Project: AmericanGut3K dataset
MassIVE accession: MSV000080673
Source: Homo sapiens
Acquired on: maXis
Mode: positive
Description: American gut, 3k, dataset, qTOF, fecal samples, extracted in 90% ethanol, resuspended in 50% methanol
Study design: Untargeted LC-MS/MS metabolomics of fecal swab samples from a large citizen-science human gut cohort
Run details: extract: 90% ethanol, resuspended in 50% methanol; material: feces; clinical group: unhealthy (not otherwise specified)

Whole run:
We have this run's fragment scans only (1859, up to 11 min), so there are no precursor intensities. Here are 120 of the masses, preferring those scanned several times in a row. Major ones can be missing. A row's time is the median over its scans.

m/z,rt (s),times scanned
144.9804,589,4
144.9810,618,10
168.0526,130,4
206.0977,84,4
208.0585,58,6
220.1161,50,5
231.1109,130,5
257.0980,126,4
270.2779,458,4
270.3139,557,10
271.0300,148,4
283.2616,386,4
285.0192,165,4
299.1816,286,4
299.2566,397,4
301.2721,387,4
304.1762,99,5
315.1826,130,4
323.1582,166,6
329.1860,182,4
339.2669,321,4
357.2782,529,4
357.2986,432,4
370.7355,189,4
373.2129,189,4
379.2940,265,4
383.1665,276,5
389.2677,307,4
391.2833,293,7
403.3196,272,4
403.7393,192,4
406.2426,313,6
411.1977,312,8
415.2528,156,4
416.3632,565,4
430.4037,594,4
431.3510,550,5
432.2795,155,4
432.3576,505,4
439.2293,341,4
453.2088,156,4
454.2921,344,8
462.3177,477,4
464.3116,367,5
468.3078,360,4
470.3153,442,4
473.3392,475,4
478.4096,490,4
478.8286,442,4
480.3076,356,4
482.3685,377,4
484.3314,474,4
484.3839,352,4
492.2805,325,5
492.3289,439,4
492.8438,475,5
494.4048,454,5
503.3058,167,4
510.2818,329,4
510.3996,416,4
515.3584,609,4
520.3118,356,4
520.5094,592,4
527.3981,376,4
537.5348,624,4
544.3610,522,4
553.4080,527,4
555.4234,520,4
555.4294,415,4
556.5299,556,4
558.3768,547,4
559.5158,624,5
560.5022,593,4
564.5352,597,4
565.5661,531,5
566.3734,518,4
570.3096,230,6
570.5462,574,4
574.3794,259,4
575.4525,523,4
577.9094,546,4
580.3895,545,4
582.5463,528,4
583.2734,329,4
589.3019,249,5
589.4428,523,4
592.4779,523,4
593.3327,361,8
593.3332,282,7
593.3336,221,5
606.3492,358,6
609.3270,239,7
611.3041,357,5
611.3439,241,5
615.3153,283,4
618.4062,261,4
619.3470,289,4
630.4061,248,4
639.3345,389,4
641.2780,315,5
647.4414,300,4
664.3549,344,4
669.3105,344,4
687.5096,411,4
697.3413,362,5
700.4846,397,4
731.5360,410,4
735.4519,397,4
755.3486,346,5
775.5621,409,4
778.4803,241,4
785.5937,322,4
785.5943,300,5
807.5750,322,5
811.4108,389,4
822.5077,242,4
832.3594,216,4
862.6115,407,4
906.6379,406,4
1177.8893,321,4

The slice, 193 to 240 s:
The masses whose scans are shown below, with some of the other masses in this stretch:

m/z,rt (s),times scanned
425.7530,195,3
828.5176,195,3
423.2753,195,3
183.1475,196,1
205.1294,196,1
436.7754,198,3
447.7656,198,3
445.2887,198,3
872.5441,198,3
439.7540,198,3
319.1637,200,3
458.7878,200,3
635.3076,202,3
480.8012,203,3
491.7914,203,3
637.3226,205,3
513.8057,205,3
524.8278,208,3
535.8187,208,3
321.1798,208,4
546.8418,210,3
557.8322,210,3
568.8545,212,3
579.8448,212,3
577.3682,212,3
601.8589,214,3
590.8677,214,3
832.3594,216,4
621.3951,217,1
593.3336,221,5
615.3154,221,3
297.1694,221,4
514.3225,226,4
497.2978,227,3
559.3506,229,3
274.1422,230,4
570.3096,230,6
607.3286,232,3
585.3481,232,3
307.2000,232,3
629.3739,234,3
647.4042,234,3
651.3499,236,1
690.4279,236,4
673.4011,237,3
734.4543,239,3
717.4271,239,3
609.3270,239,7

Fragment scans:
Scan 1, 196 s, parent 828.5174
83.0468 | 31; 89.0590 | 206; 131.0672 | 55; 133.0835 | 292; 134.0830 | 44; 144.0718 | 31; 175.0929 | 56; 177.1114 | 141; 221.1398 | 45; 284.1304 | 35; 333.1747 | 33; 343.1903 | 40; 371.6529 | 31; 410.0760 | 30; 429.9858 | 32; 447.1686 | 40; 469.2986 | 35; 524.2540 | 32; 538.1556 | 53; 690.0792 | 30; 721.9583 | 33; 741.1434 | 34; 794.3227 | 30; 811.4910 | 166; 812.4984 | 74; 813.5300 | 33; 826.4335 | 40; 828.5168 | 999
Tentative composition C36H78NO19+.
Assigned peaks:
83.0468 C5H7O+
89.0590 C4H9O2+
133.0835 C6H13O3+
177.1114 C8H17O4+
284.1304 C10H22NO8+
524.2540 C19H42NO15+
828.5168 C36H78NO19+ precursor
Possible structures for C36H74O19 [M+NH4]+ (probability):
OCCOCCOCCOCCOCCOCCOCCOCCOCCOCCOCCOCCOCCOCCOCCOCCOCCOCCO: 0.43
other: 0.57

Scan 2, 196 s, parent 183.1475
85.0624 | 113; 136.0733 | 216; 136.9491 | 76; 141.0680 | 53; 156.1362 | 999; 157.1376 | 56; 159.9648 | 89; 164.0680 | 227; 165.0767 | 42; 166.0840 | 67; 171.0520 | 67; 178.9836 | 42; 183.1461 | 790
Ion C10H19N2O+, likely [M+H]+ of C10H18N2O; structure open. This scan alone may not settle the call.
Assigned peaks:
85.0624 C5H9O+ loss of C5H10N2
156.1362 C9H18NO+ loss of HCN
183.1461 C10H19N2O+ precursor

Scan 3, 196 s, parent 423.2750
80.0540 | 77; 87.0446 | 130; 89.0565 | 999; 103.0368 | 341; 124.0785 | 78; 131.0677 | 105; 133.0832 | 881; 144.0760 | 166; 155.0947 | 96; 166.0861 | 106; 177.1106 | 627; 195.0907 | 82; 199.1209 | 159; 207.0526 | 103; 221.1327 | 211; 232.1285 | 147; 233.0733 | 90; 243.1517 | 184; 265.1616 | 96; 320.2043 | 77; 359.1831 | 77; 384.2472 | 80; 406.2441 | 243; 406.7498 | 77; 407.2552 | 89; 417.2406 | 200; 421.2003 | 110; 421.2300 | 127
Neutral losses: NH3 to 406.2441. Low-mass fragments fit 103.0368 C4H7O3+, 87.0446 C4H7O2+.

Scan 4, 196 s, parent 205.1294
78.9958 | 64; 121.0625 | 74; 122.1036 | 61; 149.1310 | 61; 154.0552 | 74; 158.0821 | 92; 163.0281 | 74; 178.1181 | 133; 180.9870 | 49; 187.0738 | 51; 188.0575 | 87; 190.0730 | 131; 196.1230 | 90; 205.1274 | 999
Elutes with scan 2, and together they fit one molecule, C10H18N2O, as [M+H]+ there and [M+Na]+ here. So this ion is probably C10H18N2NaO+.

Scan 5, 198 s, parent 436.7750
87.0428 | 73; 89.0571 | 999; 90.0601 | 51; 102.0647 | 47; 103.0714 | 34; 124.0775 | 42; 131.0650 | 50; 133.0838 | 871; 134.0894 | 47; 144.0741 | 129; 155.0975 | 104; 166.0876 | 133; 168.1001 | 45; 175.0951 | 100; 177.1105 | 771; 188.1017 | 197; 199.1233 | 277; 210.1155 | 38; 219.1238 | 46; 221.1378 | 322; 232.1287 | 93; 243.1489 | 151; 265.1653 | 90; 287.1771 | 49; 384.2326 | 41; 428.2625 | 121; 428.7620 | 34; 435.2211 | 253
Low-mass fragments fit 144.0741 C5H10N3O2+, 87.0428 C4H7O2+.

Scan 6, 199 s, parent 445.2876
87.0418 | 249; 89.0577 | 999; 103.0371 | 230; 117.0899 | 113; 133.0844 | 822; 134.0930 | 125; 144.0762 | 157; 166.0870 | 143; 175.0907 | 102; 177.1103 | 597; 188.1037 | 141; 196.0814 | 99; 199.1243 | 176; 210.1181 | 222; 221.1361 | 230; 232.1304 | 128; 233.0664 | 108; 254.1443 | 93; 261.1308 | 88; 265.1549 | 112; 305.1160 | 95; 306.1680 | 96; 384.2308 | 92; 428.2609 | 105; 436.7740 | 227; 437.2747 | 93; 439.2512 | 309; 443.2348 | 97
Neutral losses: NH3 to 428.2609. Low-mass fragments fit 103.0371 C4H7O3+, 89.0577 C4H9O2+, 87.0418 C4H7O2+.

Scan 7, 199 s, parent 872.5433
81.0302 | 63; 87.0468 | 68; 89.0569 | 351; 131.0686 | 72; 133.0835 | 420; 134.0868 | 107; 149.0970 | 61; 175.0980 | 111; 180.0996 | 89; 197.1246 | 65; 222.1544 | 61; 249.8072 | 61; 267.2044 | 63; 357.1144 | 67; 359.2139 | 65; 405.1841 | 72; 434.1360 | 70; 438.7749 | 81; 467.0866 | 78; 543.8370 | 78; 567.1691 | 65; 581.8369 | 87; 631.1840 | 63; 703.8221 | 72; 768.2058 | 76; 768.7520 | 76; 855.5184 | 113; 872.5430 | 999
Tentative composition C38H82NO20+. This scan alone may not settle the call.

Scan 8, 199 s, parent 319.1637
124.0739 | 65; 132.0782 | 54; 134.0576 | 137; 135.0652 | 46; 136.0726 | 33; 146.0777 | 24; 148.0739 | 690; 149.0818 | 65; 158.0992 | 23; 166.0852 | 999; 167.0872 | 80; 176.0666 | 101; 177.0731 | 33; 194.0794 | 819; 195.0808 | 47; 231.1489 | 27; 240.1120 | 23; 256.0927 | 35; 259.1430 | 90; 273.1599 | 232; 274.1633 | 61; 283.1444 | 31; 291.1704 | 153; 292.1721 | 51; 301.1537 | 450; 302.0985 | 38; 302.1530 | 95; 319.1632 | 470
Ion C17H23N2O4+, likely [M+H]+ of C17H22N2O4; structure open.
Assigned peaks:
124.0739 C7H10NO+
132.0782 C9H10N+
134.0576 C8H8NO+
135.0652 C5H11O4+
148.0739 C9H10NO+
166.0852 C9H12NO2+
194.0794 C10H12NO3+
259.1430 C15H19N2O2+ loss of C2H4O2
273.1599 C16H21N2O2+ loss of CH2O2
291.1704 C16H23N2O3+ loss of CO
301.1537 C17H21N2O3+ loss of H2O
319.1632 C17H23N2O4+ precursor

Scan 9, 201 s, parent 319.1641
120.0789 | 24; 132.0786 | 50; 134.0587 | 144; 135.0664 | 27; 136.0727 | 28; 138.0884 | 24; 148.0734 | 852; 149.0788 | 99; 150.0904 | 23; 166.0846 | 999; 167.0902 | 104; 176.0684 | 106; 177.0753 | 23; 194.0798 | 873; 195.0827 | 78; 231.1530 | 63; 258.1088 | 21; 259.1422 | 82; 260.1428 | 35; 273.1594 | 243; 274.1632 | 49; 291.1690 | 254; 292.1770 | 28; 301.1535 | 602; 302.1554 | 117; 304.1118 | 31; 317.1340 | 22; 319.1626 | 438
Ion C17H23N2O4+, likely [M+H]+ of C17H22N2O4; structure open.
Assigned peaks:
132.0786 C9H10N+
134.0587 C8H8NO+
148.0734 C9H10NO+
166.0846 C9H12NO2+
176.0684 C10H10NO2+
194.0798 C10H12NO3+
259.1422 C15H19N2O2+ loss of C2H4O2
273.1594 C16H21N2O2+ loss of CH2O2
291.1690 C16H23N2O3+ loss of CO
301.1535 C17H21N2O3+ loss of H2O
319.1626 C17H23N2O4+ precursor

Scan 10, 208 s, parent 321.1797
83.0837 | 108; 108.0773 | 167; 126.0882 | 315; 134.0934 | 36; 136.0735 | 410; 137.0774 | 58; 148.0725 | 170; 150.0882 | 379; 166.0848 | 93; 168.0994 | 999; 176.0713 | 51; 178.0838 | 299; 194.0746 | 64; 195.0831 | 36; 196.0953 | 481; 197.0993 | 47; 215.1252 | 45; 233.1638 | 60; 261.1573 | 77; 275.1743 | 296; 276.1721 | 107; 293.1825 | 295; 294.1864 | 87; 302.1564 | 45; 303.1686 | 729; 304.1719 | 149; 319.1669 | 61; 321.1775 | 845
Ion C17H25N2O4+, likely [M+H]+ of C17H24N2O4; structure open.
Assigned peaks:
83.0837 C6H11+
136.0735 C8H10NO+
150.0882 C9H12NO+
166.0848 C9H12NO2+
168.0994 C9H14NO2+
178.0838 C10H12NO2+
196.0953 C10H14NO3+
215.1252 C11H19O4+
233.1638 C14H21N2O+ loss of C3H4O3
261.1573 C15H21N2O2+ loss of C2H4O2
275.1743 C16H23N2O2+ loss of CH2O2
293.1825 C16H25N2O3+ loss of CO
303.1686 C17H23N2O3+ loss of H2O
321.1775 C17H25N2O4+ precursor

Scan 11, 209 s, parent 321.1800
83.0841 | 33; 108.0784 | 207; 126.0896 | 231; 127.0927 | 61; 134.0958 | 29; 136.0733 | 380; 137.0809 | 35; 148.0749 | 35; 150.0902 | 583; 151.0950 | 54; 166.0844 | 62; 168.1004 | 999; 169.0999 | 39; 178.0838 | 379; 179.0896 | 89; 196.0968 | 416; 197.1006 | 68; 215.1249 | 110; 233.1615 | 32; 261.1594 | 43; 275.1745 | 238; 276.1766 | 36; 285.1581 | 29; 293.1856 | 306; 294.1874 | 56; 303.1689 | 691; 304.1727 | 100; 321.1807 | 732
Ion C17H25N2O4+, likely [M+H]+ of C17H24N2O4; structure open.
Assigned peaks:
108.0784 C7H10N+
126.0896 C7H12NO+
136.0733 C8H10NO+
150.0902 C9H12NO+
166.0844 C9H12NO2+
168.1004 C9H14NO2+
178.0838 C10H12NO2+
196.0968 C10H14NO3+
215.1249 C11H19O4+
261.1594 C15H21N2O2+ loss of C2H4O2
275.1745 C16H23N2O2+ loss of CH2O2
293.1856 C16H25N2O3+ loss of CO
303.1689 C17H23N2O3+ loss of H2O
321.1807 C17H25N2O4+ precursor

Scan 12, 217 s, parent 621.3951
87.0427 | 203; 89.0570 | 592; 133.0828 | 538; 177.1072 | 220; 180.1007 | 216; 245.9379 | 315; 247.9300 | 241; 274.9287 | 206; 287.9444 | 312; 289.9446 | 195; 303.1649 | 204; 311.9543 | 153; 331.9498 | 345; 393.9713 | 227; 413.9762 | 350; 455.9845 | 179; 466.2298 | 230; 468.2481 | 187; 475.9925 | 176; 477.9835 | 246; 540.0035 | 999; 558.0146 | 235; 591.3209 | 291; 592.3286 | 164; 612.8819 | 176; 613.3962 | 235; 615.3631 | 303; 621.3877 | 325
Tentative composition C30H57N2O11+. This ion alone may not settle the call. Much of the strong signal is not assigned to this ion.

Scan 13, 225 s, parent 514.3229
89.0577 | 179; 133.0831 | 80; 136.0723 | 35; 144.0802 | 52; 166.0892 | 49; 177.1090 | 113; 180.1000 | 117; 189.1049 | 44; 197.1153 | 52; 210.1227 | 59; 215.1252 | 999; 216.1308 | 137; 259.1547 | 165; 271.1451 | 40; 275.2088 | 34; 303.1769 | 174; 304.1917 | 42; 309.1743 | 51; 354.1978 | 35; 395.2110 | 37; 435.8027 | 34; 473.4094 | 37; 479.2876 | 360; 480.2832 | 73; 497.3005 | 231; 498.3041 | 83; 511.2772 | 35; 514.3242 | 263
Ion C23H48NO11+, likely [M+NH4]+ of C23H44O11; structure open.
Assigned peaks:
89.0577 C4H9O2+
133.0831 C6H13O3+
177.1090 C8H17O4+
180.1000 C10H14NO2+
197.1153 C11H17O3+
215.1252 C11H19O4+
Possible structures for C23H44O11 [M+NH4]+ (probability):
O=C(O)CCCCCCCC(=O)OCCOCCOCCOCCOCCOCCOCCO (in silico): 0.20
other: 0.80

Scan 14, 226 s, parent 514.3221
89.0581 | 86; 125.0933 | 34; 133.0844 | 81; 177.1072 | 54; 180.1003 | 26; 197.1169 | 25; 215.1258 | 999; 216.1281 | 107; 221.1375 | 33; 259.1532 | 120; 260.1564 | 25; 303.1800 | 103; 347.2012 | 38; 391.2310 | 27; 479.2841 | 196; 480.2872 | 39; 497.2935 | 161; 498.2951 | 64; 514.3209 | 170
Ion C23H48NO11+, likely [M+NH4]+ of C23H44O11; structure open.
Assigned peaks:
89.0581 C4H9O2+
133.0844 C6H13O3+
215.1258 C11H19O4+
259.1532 C13H23O5+
479.2841 C23H43O10+ loss of H2O + NH3
497.2935 C23H45O11+ loss of NH3
514.3209 C23H48NO11+ precursor
Possible structures for C23H44O11 [M+NH4]+ (probability):
O=C(O)CCCCCCCC(=O)OCCOCCOCCOCCOCCOCCOCCO (in silico): 0.20
other: 0.80

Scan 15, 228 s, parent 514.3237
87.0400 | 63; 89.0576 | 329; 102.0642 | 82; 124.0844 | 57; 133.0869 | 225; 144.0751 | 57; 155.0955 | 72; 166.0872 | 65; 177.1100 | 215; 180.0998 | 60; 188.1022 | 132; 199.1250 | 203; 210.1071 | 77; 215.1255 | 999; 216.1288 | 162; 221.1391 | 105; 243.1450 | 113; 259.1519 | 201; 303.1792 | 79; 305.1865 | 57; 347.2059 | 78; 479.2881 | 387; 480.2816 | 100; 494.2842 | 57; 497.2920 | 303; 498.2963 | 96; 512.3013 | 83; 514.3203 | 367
Ion formula C23H48NO11+; adduct and structure open.
Assigned peaks:
89.0576 C4H9O2+
177.1100 C8H17O4+
180.0998 C10H14NO2+
215.1255 C11H19O4+
259.1519 C13H23O5+
497.2920 C23H45O11+ loss of NH3
514.3203 C23H48NO11+ precursor

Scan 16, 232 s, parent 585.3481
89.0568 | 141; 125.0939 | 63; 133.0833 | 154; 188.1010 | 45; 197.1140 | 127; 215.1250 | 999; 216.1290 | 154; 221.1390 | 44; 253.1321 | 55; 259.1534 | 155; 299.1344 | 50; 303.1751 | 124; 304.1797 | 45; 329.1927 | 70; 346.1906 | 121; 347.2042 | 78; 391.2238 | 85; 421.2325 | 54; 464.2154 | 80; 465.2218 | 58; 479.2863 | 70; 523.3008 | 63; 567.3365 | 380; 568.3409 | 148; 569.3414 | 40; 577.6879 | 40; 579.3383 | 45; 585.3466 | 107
Ion C27H53O13+, likely [M+H]+ of C27H52O13; structure open.
Assigned peaks:
125.0939 C8H13O+
133.0833 C6H13O3+
197.1140 C11H17O3+
215.1250 C11H19O4+
259.1534 C13H23O5+
303.1751 C15H27O6+
347.2042 C17H31O7+
523.3008 C25H47O11+ loss of C2H6O2
567.3365 C27H51O12+ loss of H2O
585.3466 C27H53O13+ precursor
Possible structures for C27H52O13 [M+H]+ (probability):
O=C(O)CCCCCCCC(=O)OCCOCCOCCOCCOCCOCCOCCOCCOCCO (in silico): 0.17
O=C(CCCCCCCC(=O)OCCOCCOCCOCCOCCO)OCCOCCOCCOCCO (in silico): 0.04
other: 0.79

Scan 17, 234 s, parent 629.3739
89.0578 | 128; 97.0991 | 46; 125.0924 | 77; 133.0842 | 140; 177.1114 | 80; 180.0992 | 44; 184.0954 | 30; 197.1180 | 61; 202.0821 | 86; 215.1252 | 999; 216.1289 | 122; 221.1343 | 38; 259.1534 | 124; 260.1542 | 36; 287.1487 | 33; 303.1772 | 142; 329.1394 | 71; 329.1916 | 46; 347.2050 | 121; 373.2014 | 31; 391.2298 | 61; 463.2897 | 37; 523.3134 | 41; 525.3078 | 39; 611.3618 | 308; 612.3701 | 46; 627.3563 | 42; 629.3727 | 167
Ion C29H57O14+, likely [M+H]+ of C29H56O14; structure open.
Assigned peaks:
89.0578 C4H9O2+
97.0991 C7H13+
133.0842 C6H13O3+
177.1114 C8H17O4+
215.1252 C11H19O4+
259.1534 C13H23O5+
303.1772 C15H27O6+
329.1394 C12H25O10+
329.1916 C17H29O6+
347.2050 C17H31O7+
391.2298 C19H35O8+
611.3618 C29H55O13+ loss of H2O
629.3727 C29H57O14+ precursor
Possible structures for C29H56O14 [M+H]+ (probability):
O=C(O)CCCCCCCC(=O)OCCOCCOCCOCCOCCOCCOCCOCCOCCOCCO (in silico): 0.20
other: 0.80

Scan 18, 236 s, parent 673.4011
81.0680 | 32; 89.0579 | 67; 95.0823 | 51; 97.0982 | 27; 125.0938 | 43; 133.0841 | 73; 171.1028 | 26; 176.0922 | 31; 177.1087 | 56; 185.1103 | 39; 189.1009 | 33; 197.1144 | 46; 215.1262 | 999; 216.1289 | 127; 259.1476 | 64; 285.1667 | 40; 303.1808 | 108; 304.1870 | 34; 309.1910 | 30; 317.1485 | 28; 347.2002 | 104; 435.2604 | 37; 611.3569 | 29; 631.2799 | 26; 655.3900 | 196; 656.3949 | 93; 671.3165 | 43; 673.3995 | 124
Ion C31H61O15+, likely [M+H]+ of C31H60O15; structure open.
Assigned peaks:
89.0579 C4H9O2+
125.0938 C8H13O+
133.0841 C6H13O3+
177.1087 C8H17O4+
197.1144 C11H17O3+
215.1262 C11H19O4+
259.1476 C20H19+
285.1667 C15H25O5+
655.3900 C31H59O14+ loss of H2O
673.3995 C31H61O15+ precursor
Possible structures for C31H60O15 [M+H]+ (probability):
O=C(O)CCCCCCCC(=O)OCCOCCOCCOCCOCCOCCOCCOCCOCCOCCOCCO (in silico): 0.22
other: 0.78

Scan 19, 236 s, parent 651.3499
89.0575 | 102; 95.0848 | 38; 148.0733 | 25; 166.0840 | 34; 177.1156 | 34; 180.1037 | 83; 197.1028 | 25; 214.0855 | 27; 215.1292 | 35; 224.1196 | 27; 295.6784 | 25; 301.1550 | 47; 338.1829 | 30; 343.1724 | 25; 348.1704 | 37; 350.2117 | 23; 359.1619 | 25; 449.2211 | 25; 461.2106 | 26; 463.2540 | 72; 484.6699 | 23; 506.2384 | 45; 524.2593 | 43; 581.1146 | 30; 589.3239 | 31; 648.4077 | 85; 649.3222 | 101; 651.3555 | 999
Tentative composition C29H56NaO14+. This ion alone may not settle the call.

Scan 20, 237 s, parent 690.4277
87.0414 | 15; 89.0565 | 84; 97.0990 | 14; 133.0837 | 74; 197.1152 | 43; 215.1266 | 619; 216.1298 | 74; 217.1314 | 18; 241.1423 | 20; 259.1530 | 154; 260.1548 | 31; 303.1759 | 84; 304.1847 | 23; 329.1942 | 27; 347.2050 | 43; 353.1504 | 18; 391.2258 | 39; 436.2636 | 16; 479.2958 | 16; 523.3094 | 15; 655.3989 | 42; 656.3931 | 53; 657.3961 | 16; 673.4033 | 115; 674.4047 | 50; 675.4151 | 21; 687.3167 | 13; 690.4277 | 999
Comes out with scan 18, and together they fit one molecule, C31H60O15, as [M+H]+ there and [M+NH4]+ here. The ion is then C31H64NO15+.
Assigned peaks:
133.0837 C6H13O3+
197.1152 C11H17O3+
215.1266 C11H19O4+
259.1530 C13H23O5+
303.1759 C15H27O6+
329.1942 C17H29O6+
347.2050 C17H31O7+
690.4277 C31H64NO15+ precursor
Possible structures for C31H60O15 [M+NH4]+ (probability):
O=C(O)CCCCCCCC(=O)OCCOCCOCCOCCOCCOCCOCCOCCOCCOCCOCCO (in silico): 0.19
other: 0.81

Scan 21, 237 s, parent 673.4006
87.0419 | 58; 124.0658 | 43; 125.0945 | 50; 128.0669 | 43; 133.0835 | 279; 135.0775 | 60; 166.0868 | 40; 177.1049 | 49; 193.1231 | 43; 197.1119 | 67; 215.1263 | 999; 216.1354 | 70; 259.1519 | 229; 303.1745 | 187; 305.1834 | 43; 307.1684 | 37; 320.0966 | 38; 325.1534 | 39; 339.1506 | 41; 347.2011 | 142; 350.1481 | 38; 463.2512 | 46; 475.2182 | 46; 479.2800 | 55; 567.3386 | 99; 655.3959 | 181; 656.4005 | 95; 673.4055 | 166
Tentative composition C31H61O15+. This scan alone may not settle the call.
Assigned peaks:
87.0419 C4H7O2+
125.0945 C8H13O+
133.0835 C6H13O3+
135.0775 C9H11O+
215.1263 C11H19O4+
259.1519 C13H23O5+
347.2011 C17H31O7+
479.2800 C23H43O10+

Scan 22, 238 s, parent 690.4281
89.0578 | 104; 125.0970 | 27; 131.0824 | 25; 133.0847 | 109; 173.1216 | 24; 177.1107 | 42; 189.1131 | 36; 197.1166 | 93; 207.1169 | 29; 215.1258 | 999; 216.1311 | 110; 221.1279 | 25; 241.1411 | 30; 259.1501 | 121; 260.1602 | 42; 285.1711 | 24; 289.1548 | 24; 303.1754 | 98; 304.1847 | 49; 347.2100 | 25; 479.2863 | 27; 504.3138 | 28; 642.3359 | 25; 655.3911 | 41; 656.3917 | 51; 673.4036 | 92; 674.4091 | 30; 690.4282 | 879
Appears at about the same time as scan 18, and together they fit one molecule, C31H60O15, as [M+H]+ there and [M+NH4]+ here. So this ion is probably C31H64NO15+.
Assigned peaks:
89.0578 C4H9O2+
133.0847 C6H13O3+
177.1107 C8H17O4+
197.1166 C11H17O3+
215.1258 C11H19O4+
259.1501 C13H23O5+
260.1602 C16H22NO2+
303.1754 C15H27O6+
690.4282 C31H64NO15+ precursor
Possible structures for C31H60O15 [M+NH4]+ (probability):
O=C(O)CCCCCCCC(=O)OCCOCCOCCOCCOCCOCCOCCOCCOCCOCCOCCO (in silico): 0.19
other: 0.81

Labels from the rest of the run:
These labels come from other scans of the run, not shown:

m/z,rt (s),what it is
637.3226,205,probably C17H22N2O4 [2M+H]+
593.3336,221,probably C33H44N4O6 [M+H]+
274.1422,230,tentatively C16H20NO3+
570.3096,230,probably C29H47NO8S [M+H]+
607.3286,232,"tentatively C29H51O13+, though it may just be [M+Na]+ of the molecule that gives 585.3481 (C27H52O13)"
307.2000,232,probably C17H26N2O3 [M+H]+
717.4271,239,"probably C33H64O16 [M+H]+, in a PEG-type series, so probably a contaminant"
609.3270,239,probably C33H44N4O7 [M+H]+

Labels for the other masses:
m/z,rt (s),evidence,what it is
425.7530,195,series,"likely an ethoxylated polymer, in a series with steps of C2H4O"
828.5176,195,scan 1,tentatively C36H78NO19+
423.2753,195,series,"likely an ethoxylated polymer, in a series with steps of C2H4O"
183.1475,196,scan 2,probably C10H18N2O [M+H]+
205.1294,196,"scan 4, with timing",probably [M+Na]+ of the molecule that gives 183.1475 (C10H18N2O)
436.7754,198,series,"likely an ethoxylated polymer, in a series with steps of C2H4O"
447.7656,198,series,"likely an ethoxylated polymer, in a series with steps of C2H4O"
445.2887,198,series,"likely an ethoxylated polymer, in a series with steps of C2H4O"
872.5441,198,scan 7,tentatively C38H82NO20+
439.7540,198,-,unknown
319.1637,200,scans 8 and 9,probably C17H22N2O4 [M+H]+
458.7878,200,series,"likely an ethoxylated polymer, in a series with steps of C2H4O"
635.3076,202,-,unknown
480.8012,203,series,"likely an ethoxylated polymer, in a series with steps of C2H4O"
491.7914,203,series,"likely an ethoxylated polymer, in a series with steps of C2H4O"
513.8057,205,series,"likely an ethoxylated polymer, in a series with steps of C2H4O"
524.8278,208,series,"likely an ethoxylated polymer, in a series with steps of C2H4O"
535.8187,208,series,"likely an ethoxylated polymer, in a series with steps of C2H4O"
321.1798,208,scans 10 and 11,probably C17H24N2O4 [M+H]+
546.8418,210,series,"likely an ethoxylated polymer, in a series with steps of C2H4O"
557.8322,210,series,"likely an ethoxylated polymer, in a series with steps of C2H4O"
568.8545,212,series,"likely an ethoxylated polymer, in a series with steps of C2H4O"
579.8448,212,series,"likely an ethoxylated polymer, in a series with steps of C2H4O"
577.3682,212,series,"likely an ethoxylated polymer, in a series with steps of C2H4O"
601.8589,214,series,"likely an ethoxylated polymer, in a series with steps of C2H4O"
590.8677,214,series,"likely an ethoxylated polymer, in a series with steps of C2H4O"
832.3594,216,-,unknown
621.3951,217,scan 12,tentatively C30H57N2O11+ (the spectrum may be mixed)
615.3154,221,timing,probably [M+Na]+ of the molecule that gives 593.3336 (C33H44N4O6)
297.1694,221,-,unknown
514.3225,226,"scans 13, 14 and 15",probably C23H44O11 [M+NH4]+
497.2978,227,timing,probably [M+H]+ of the molecule that gives 514.3225 (C23H44O11)
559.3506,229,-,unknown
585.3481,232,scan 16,"probably C27H52O13 [M+H]+, in a PEG-type series, so probably a contaminant"
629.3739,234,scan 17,"probably C29H56O14 [M+H]+, in a PEG-type series, so probably a contaminant"
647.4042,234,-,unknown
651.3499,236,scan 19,tentatively C29H56NaO14+
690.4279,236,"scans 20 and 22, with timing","probably [M+NH4]+ of the molecule that gives 673.4011 (C31H60O15), in a PEG-type series, so probably a contaminant"
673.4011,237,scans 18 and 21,"probably C31H60O15 [M+H]+, in a PEG-type series, so probably a contaminant"
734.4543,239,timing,"probably [M+NH4]+ of the molecule that gives 717.4271 (C33H64O16), in a PEG-type series, so probably a contaminant"

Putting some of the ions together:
- At 196 s, 2 masses probably come from one molecule, C10H18N2O: 183.1475 [M+H]+ and 205.1294 [M+Na]+.
- At 221 s, 2 masses probably come from one molecule, C33H44N4O6: 593.3336 [M+H]+ and 615.3154 [M+Na]+.
- At 226 s, 2 masses probably come from one molecule, C23H44O11: 514.3225 [M+NH4]+ and 497.2978 [M+H]+.
- At 237 s, 2 masses probably come from one molecule, C31H60O15, in a PEG-type series, so probably a contaminant: 673.4011 [M+H]+ and 690.4279 [M+NH4]+.
- At 239 s, 2 masses probably come from one molecule, C33H64O16, in a PEG-type series, so probably a contaminant: 717.4271 [M+H]+ and 734.4543 [M+NH4]+.